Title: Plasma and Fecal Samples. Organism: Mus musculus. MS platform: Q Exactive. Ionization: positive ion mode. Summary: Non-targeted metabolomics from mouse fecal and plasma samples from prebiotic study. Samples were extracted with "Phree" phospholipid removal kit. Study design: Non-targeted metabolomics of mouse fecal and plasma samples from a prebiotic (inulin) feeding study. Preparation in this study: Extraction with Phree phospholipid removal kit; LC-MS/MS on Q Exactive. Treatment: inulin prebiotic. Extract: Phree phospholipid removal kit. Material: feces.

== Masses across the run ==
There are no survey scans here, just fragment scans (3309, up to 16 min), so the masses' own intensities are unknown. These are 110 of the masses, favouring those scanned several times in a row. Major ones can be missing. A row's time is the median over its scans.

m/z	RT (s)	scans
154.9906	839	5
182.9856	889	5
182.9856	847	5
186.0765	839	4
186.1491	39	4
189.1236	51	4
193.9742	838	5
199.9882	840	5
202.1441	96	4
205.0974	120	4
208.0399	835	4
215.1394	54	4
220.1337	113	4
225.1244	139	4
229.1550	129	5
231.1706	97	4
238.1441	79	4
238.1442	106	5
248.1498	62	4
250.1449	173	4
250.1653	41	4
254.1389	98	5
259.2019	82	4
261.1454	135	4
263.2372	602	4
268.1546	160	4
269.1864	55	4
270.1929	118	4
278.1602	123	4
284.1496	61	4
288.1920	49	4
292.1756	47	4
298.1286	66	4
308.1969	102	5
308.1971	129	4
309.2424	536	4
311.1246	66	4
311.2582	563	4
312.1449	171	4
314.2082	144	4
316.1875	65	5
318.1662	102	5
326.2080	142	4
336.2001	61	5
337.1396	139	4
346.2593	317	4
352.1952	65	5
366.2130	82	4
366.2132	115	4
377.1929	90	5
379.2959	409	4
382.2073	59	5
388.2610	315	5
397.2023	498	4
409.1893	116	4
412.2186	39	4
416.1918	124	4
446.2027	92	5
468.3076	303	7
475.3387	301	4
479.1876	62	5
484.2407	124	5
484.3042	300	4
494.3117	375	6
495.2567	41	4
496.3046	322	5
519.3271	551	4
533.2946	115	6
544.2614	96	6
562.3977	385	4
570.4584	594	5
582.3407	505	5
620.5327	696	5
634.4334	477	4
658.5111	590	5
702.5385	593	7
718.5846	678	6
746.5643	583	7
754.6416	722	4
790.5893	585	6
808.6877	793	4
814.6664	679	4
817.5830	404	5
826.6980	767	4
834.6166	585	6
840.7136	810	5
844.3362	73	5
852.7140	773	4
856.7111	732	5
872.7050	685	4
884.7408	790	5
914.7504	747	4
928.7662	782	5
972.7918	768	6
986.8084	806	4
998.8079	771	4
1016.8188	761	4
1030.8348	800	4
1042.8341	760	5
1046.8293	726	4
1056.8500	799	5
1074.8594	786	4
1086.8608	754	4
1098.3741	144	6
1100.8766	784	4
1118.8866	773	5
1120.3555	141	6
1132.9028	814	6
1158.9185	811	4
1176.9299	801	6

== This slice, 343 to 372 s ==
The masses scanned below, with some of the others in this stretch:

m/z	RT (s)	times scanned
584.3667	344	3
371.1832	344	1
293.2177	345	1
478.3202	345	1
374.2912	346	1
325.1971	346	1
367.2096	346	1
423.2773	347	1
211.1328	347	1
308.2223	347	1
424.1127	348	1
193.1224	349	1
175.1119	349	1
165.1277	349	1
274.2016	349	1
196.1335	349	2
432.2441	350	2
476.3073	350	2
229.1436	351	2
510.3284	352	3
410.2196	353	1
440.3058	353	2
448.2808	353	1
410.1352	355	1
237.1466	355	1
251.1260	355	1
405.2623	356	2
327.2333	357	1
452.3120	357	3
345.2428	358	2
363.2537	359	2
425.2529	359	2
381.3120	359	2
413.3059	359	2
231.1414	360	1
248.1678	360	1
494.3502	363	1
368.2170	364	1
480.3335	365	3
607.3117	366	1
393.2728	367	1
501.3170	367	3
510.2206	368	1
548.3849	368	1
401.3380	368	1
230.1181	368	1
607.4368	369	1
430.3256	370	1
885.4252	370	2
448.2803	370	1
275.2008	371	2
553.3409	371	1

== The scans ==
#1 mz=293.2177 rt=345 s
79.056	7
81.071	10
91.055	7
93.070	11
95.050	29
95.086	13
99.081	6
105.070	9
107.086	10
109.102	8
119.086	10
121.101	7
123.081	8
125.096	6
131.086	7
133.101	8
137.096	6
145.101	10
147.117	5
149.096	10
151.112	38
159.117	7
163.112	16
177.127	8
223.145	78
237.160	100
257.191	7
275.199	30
Low-mass fragments fit 93.070 C7H9+, 91.055 C7H7+. Formula: undetermined. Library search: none.

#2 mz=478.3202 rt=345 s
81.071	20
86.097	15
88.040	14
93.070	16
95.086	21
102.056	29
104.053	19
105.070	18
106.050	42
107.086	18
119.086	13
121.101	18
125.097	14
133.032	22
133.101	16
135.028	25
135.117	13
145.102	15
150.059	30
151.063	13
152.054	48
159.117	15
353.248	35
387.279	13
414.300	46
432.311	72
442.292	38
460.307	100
Low-mass fragments fit 159.117 C12H15+, 145.102 C11H13+, 135.117 C10H15+, 133.101 C10H13+, 125.097 C8H13O+, 121.101 C9H13+, 119.086 C9H11+, 107.086 C8H11+, 106.050 C3H8NO3+, 105.070 C8H9+, 102.056 C4H8NO2+, 95.086 C7H11+, 93.070 C7H9+, 88.040 C3H6NO2+, 86.097 C5H12N+, 81.071 C6H9+. Formula: undetermined. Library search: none.

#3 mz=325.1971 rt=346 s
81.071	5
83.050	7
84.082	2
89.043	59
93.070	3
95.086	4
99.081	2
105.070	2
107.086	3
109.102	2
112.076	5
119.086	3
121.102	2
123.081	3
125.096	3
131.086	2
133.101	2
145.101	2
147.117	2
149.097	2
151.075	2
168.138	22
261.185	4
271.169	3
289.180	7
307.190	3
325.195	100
Low-mass fragments fit 112.076 C6H10NO+, 107.086 C8H11+, 95.086 C7H11+, 93.070 C7H9+, 83.050 C5H7O+, 81.071 C6H9+. Formula: undetermined. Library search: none.

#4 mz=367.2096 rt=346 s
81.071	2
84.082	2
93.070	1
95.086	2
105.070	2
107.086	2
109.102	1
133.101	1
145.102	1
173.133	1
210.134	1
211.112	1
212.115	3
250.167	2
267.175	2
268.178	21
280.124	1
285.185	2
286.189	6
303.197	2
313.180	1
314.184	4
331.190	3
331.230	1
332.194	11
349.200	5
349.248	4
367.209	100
Tentative composition C18H32NaO6+. This spectrum alone may not be enough to confirm it.

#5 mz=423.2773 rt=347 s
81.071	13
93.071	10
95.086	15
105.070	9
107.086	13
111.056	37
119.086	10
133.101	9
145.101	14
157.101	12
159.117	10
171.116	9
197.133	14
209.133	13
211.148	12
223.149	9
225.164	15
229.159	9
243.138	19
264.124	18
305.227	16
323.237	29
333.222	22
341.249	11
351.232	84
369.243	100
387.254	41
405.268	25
Neutral losses: H2O to 405.268. Low-mass fragments fit 159.117 C12H15+, 157.101 C12H13+, 145.101 C11H13+, 133.101 C10H13+, 119.086 C9H11+, 111.056 C5H7N2O+, 107.086 C8H11+, 105.070 C8H9+, 95.086 C7H11+, 93.071 C7H9+, 81.071 C6H9+. Formula: undetermined. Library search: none.

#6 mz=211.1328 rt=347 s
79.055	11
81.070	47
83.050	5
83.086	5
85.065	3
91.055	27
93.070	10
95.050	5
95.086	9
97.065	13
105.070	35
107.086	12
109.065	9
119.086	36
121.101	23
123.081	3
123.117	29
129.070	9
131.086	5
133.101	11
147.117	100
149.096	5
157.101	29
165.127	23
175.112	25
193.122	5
Tentatively the lipid FA 12:2;O2 (C12H20O4, [M+H-H2O]+). Confidence 0.50.
Assigned peaks:
193.122 C12H17O2+ loss of H2O
175.112 C12H15O+ loss of 2 H2O
165.127 C11H17O+ loss of CH2O2
157.101 C12H13+ loss of 3 H2O
149.096 C10H13O+ loss of C2H6O2
147.117 C11H15+ loss of CH2O2 + H2O
133.101 C10H13+ loss of C2H6O3
131.086 C10H11+
129.070 C10H9+
123.117 C9H15+ loss of C3H4O3
121.101 C9H13+ loss of C3H6O3
119.086 C9H11+ loss of C3H8O3
109.065 C7H9O+
107.086 C8H11+
105.070 C8H9+
97.065 C6H9O+
95.086 C7H11+
95.050 C6H7O+
93.070 C7H9+
91.055 C7H7+
83.086 C6H11+
83.050 C5H7O+
81.070 C6H9+
79.055 C6H7+

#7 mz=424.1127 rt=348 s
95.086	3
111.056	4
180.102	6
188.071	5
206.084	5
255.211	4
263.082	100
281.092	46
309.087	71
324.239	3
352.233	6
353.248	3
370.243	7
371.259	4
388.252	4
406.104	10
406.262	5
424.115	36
Likely formula C21H17N3O7 ([M+H]+, ion C21H18N3O7+). Confidence 0.80.
Assigned peaks:
424.115 precursor
406.104 C21H16N3O6+ loss of H2O
309.087 C17H13N2O4+
281.092 C16H13N2O3+
263.082 C16H11N2O2+
188.071 C11H10NO2+
Chance of each structure for C21H17N3O7 [M+H]+:
16% O=C(O)CC(NC(=O)c1cc2c([nH]c3ccccc32)c(-c2ccc(CO)o2)n1)C(=O)O (in silico)
84% other

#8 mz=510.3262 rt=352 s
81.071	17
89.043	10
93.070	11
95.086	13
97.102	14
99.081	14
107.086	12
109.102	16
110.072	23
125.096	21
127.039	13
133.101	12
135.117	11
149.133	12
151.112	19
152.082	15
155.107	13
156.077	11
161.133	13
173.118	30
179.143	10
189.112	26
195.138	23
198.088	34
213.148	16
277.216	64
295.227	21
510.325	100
Low-mass fragments fit 173.118 C9H17O3+, 161.133 C12H17+, 156.077 C6H10N3O2+, 152.082 C7H10N3O+, 151.112 C10H15O+, 149.133 C11H17+, 135.117 C10H15+, 133.101 C10H13+, 127.039 C6H7O3+, 125.096 C8H13O+, 110.072 C5H8N3+, 109.102 C8H13+, 107.086 C8H11+, 99.081 C6H11O+, 97.102 C7H13+, 95.086 C7H11+, 93.070 C7H9+, 81.071 C6H9+. Often a marker: 110.072 (histidine immonium); isomers are possible. Formula: undetermined. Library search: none.

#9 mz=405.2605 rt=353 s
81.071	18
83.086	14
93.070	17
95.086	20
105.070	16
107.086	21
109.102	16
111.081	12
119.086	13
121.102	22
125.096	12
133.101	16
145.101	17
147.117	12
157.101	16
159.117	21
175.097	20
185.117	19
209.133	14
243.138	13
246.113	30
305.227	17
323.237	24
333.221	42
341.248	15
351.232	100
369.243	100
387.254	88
Low-mass fragments fit 159.117 C12H15+, 157.101 C12H13+, 147.117 C11H15+, 145.101 C11H13+, 133.101 C10H13+, 125.096 C8H13O+, 121.102 C9H13+, 119.086 C9H11+, 111.081 C7H11O+, 109.102 C8H13+, 107.086 C8H11+, 105.070 C8H9+, 95.086 C7H11+, 93.070 C7H9+, 83.086 C6H11+, 81.071 C6H9+. Formula: undetermined. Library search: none.

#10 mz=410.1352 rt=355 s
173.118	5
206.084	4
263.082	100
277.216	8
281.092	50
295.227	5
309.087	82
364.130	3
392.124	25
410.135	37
Likely formula C21H19N3O6 ([M+H]+, ion C21H20N3O6+). Confidence 0.77.
Assigned peaks:
410.135 precursor
392.124 C21H18N3O5+ loss of H2O
309.087 C17H13N2O4+
281.092 C16H13N2O3+
263.082 C16H11N2O2+
Chance of each structure for C21H19N3O6 [M+H]+:
15% CC(O)C(NC(=O)c1cc2c([nH]c3ccccc32)c(-c2ccc(CO)o2)n1)C(=O)O (in silico)
85% other

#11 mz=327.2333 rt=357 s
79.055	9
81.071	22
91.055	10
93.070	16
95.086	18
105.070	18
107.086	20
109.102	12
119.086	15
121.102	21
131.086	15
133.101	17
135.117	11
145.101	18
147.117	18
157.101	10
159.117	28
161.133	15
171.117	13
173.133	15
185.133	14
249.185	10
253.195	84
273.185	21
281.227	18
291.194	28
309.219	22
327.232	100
Tentative composition C22H31O2+. Confidence 0.80.
Assigned peaks:
327.232 precursor
281.227 C21H29+ loss of CH2O2
273.185 C18H25O2+ loss of C4H6
253.195 C19H25+ loss of C3H6O2
249.185 C16H25O2+ loss of C6H6
185.133 C14H17+
173.133 C13H17+
171.117 C13H15+
161.133 C12H17+
159.117 C12H15+
157.101 C12H13+
147.117 C11H15+
145.101 C11H13+
135.117 C10H15+
133.101 C10H13+
131.086 C10H11+
121.102 C9H13+
119.086 C9H11+
109.102 C8H13+
107.086 C8H11+
105.070 C8H9+
95.086 C7H11+
93.070 C7H9+
91.055 C7H7+
81.071 C6H9+
79.055 C6H7+

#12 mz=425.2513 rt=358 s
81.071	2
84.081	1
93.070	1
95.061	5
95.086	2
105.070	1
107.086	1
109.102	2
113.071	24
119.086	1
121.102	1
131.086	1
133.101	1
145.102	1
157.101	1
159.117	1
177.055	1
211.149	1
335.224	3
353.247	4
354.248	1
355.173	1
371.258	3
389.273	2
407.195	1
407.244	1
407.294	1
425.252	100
Low-mass fragments fit 113.071 C5H9N2O+, 109.102 C8H13+, 107.086 C8H11+, 95.086 C7H11+, 95.061 C5H7N2+, 84.081 C5H10N+, 81.071 C6H9+. Formula: undetermined. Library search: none.

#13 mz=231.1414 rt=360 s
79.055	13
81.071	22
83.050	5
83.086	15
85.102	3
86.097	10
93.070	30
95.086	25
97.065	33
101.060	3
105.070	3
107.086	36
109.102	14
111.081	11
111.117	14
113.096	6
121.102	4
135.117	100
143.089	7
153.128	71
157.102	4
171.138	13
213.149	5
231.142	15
Tentative composition C12H23O2S+. Confidence 0.56.
Assigned peaks:
231.142 precursor
171.138 C10H19O2+ loss of C2H4S
153.128 C10H17O+ loss of C2H6OS
143.089 C8H15S+ loss of C4H8O2
135.117 C10H15+
121.102 C9H13+
113.096 C7H13O+
111.117 C8H15+
111.081 C7H11O+
109.102 C8H13+
107.086 C8H11+
97.065 C6H9O+
95.086 C7H11+
93.070 C7H9+
83.086 C6H11+
83.050 C5H7O+
81.071 C6H9+
79.055 C6H7+

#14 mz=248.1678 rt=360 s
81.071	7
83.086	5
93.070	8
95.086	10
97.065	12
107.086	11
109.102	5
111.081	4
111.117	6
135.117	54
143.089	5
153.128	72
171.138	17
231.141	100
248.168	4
The ion is C12H26NO2S+. Confidence 0.98.
Assigned peaks:
248.168 precursor
231.141 C12H23O2S+ loss of NH3
171.138 C10H19O2+ loss of C2H7NS
153.128 C10H17O+
143.089 C8H15S+
135.117 C10H15+
111.117 C8H15+
111.081 C7H11O+
109.102 C8H13+
107.086 C8H11+
97.065 C6H9O+
95.086 C7H11+
93.070 C7H9+
83.086 C6H11+
81.071 C6H9+

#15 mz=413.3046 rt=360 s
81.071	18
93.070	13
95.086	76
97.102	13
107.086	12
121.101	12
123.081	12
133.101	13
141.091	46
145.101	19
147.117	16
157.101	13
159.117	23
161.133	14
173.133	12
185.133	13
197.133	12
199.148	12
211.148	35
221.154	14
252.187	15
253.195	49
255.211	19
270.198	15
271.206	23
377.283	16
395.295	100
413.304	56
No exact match. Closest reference: 9-acetyl-17-hydroxy-10,14-dimethyl-20-oxahexacyclo[11.9.0.0<2,10>.0<4,9>.0<14, 19>.0<19,21>]docosane, CC(=O)C12CCCCC1CC1C3CC4OC45CC(O)CCC5(C)C3CCC12C ([M+H-H2O]+ 369.2788), shifted by +44.0262 (+C2H4O). Ion formula C27H41O3+. Treat the relationship as a lead only.
Assigned peaks:
413.304 precursor
395.295 C27H39O2+ loss of H2O
377.283 C27H37O+ loss of 2 H2O
271.206 C19H27O+
221.154 C14H21O2+
211.148 C16H19+
199.148 C15H19+
197.133 C15H17+
185.133 C14H17+
173.133 C13H17+
161.133 C12H17+
159.117 C12H15+
157.101 C12H13+
147.117 C11H15+
145.101 C11H13+
133.101 C10H13+
123.081 C8H11O+
121.101 C9H13+
107.086 C8H11+
95.086 C7H11+
93.070 C7H9+
81.071 C6H9+

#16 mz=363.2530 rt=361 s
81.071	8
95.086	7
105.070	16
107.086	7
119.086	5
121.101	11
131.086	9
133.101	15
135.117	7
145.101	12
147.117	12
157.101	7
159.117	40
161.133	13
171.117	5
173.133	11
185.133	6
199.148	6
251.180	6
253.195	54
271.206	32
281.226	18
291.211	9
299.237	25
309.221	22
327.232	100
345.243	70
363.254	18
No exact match. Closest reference: aphidicolin, CC1(CO)C(O)CCC2(C)C1CCC1CC3CC12CCC3(O)CO ([M+H-H2O]+ 321.2424), shifted by +42.0106 (+C2H2O). Ion formula C22H35O4+. Treat the relationship as a lead only.
Assigned peaks:
363.254 precursor
345.243 C22H33O3+ loss of H2O
327.232 C22H31O2+ loss of 2 H2O
309.221 C22H29O+ loss of 3 H2O
299.237 C21H31O+ loss of CH2O2 + H2O
199.148 C15H19+
185.133 C14H17+
173.133 C13H17+
171.117 C13H15+
161.133 C12H17+
159.117 C12H15+
157.101 C12H13+
147.117 C11H15+
145.101 C11H13+
135.117 C10H15+
133.101 C10H13+
131.086 C10H11+
121.101 C9H13+
119.086 C9H11+
107.086 C8H11+
105.070 C8H9+
95.086 C7H11+
81.071 C6H9+

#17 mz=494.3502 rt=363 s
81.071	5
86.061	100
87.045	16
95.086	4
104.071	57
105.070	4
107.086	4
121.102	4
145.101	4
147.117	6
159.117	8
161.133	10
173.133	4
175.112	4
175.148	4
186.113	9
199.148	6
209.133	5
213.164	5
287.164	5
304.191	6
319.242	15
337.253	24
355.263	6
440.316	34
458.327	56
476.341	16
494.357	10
Likely formula C28H47NO6 ([M+H]+, ion C28H48NO6+). Confidence 0.94. Likely class: Steroids and steroid derivatives.
Assigned peaks:
458.327 C28H44NO4+ loss of 2 H2O
440.316 C28H42NO3+ loss of 3 H2O
304.191 C18H26NO3+
213.164 C16H21+
209.133 C16H17+
199.148 C15H19+
186.113 C9H16NO3+
175.148 C13H19+
173.133 C13H17+
161.133 C12H17+
159.117 C12H15+
147.117 C11H15+
145.101 C11H13+
107.086 C8H11+
104.071 C4H10NO2+
95.086 C7H11+
87.045 C4H7O2+
86.061 C4H8NO+
81.071 C6H9+

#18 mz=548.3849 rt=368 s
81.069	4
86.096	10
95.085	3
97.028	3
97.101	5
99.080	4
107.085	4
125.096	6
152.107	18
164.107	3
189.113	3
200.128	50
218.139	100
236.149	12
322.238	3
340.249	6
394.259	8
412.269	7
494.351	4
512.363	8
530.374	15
Neutral losses: H2O to 530.374. Low-mass fragments fit 152.107 C9H14NO+, 125.096 C8H13O+. Formula: undetermined. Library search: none.

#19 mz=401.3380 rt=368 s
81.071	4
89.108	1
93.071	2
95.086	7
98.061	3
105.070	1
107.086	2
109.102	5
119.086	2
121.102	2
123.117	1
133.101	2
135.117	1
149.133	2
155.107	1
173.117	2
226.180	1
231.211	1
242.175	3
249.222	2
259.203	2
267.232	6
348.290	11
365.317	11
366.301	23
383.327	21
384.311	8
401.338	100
Likely formula C22H44N2O4 ([M+H]+, ion C22H45N2O4+). Confidence 0.92.
Assigned peaks:
401.338 precursor
384.311 C22H42NO4+ loss of NH3
383.327 C22H43N2O3+ loss of H2O
366.301 C22H40NO3+ loss of H2O + NH3
365.317 C22H41N2O2+ loss of 2 H2O
348.290 C22H38NO2+ loss of 2 H2O + NH3
267.232 C17H31O2+
259.203 C13H27N2O3+
242.175 C13H24NO3+
226.180 C13H24NO2+
173.117 C9H17O3+
155.107 C9H15O2+
149.133 C11H17+
135.117 C10H15+
133.101 C10H13+
123.117 C9H15+
121.102 C9H13+
119.086 C9H11+
109.102 C8H13+
107.086 C8H11+
105.070 C8H9+
98.061 C5H8NO+
95.086 C7H11+
93.071 C7H9+
89.108 C4H13N2+
81.071 C6H9+

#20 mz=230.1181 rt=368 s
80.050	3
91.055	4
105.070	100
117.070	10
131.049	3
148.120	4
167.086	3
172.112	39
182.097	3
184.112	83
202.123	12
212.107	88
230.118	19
Likely formula C14H15NO2 ([M+H]+, ion C14H16NO2+). Confidence 0.99.
Assigned peaks:
230.118 precursor
212.107 C14H14NO+ loss of H2O
202.123 C13H16NO+ loss of CO
184.112 C13H14N+ loss of CH2O2
172.112 C12H14N+ loss of C2H2O2
117.070 C9H9+
105.070 C8H9+

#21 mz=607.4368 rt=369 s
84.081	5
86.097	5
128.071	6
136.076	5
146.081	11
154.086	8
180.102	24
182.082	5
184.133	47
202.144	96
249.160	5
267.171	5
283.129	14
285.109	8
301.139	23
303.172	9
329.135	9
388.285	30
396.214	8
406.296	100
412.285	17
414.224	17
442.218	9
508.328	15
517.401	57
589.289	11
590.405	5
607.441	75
Low-mass fragments fit 146.081 C6H12NO3+, 136.076 C8H10NO+, 128.071 C6H10NO2+. Formula: undetermined. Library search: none.

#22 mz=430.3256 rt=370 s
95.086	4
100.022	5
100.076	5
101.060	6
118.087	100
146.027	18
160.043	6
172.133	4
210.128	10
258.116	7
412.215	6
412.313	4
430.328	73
Low-mass fragments fit 118.087 C5H12NO2+, 101.060 C5H9O2+. Formula: undetermined. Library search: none.

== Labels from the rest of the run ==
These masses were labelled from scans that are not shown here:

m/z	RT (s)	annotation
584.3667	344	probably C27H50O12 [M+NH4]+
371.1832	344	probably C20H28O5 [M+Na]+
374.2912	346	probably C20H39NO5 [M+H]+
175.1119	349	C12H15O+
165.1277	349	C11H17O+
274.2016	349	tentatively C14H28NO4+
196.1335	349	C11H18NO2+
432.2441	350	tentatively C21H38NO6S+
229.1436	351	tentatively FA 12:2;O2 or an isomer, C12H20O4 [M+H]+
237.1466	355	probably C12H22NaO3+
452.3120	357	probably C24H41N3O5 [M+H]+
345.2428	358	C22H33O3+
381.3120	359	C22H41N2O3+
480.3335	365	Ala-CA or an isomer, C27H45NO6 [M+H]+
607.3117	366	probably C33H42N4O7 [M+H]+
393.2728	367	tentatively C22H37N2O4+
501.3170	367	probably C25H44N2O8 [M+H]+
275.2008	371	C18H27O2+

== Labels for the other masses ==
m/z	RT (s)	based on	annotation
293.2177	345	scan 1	not assigned
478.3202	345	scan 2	not assigned
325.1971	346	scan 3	not assigned
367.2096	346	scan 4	tentatively C18H32NaO6+
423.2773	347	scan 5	not assigned
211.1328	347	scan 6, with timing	probably [M+H-H2O]+ of the molecule that gives 229.1436 (tentatively FA 12:2;O2 or an isomer)
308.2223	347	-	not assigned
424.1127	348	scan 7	probably C21H17N3O7 [M+H]+
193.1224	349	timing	probably [M+H-2H2O]+ of the molecule that gives 229.1436 (tentatively FA 12:2;O2 or an isomer)
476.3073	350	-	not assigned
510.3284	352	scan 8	not assigned
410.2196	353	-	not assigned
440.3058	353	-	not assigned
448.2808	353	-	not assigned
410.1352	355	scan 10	probably C21H19N3O6 [M+H]+
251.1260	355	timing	probably [M+Na]+ of the molecule that gives 229.1436 (tentatively FA 12:2;O2 or an isomer)
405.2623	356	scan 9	not assigned
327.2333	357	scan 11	tentatively C22H31O2+
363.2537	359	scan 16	C22H35O4+
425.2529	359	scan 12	not assigned
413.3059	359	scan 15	C27H41O3+
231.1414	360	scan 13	tentatively C12H23O2S+
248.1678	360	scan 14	C12H26NO2S+
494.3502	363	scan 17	probably C28H47NO6 [M+H]+
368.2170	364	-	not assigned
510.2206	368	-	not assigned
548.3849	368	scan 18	not assigned
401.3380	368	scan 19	probably C22H44N2O4 [M+H]+
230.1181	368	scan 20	probably C14H15NO2 [M+H]+
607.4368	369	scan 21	not assigned
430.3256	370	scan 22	not assigned
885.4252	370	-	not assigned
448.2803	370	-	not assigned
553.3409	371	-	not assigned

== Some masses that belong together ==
- At 351 s, 4 masses probably come from one molecule, tentatively FA 12:2;O2 or an isomer (C12H20O4): 229.1436 [M+H]+, 251.1260 [M+Na]+, 211.1328 [M+H-H2O]+ and 193.1224 [M+H-2H2O]+.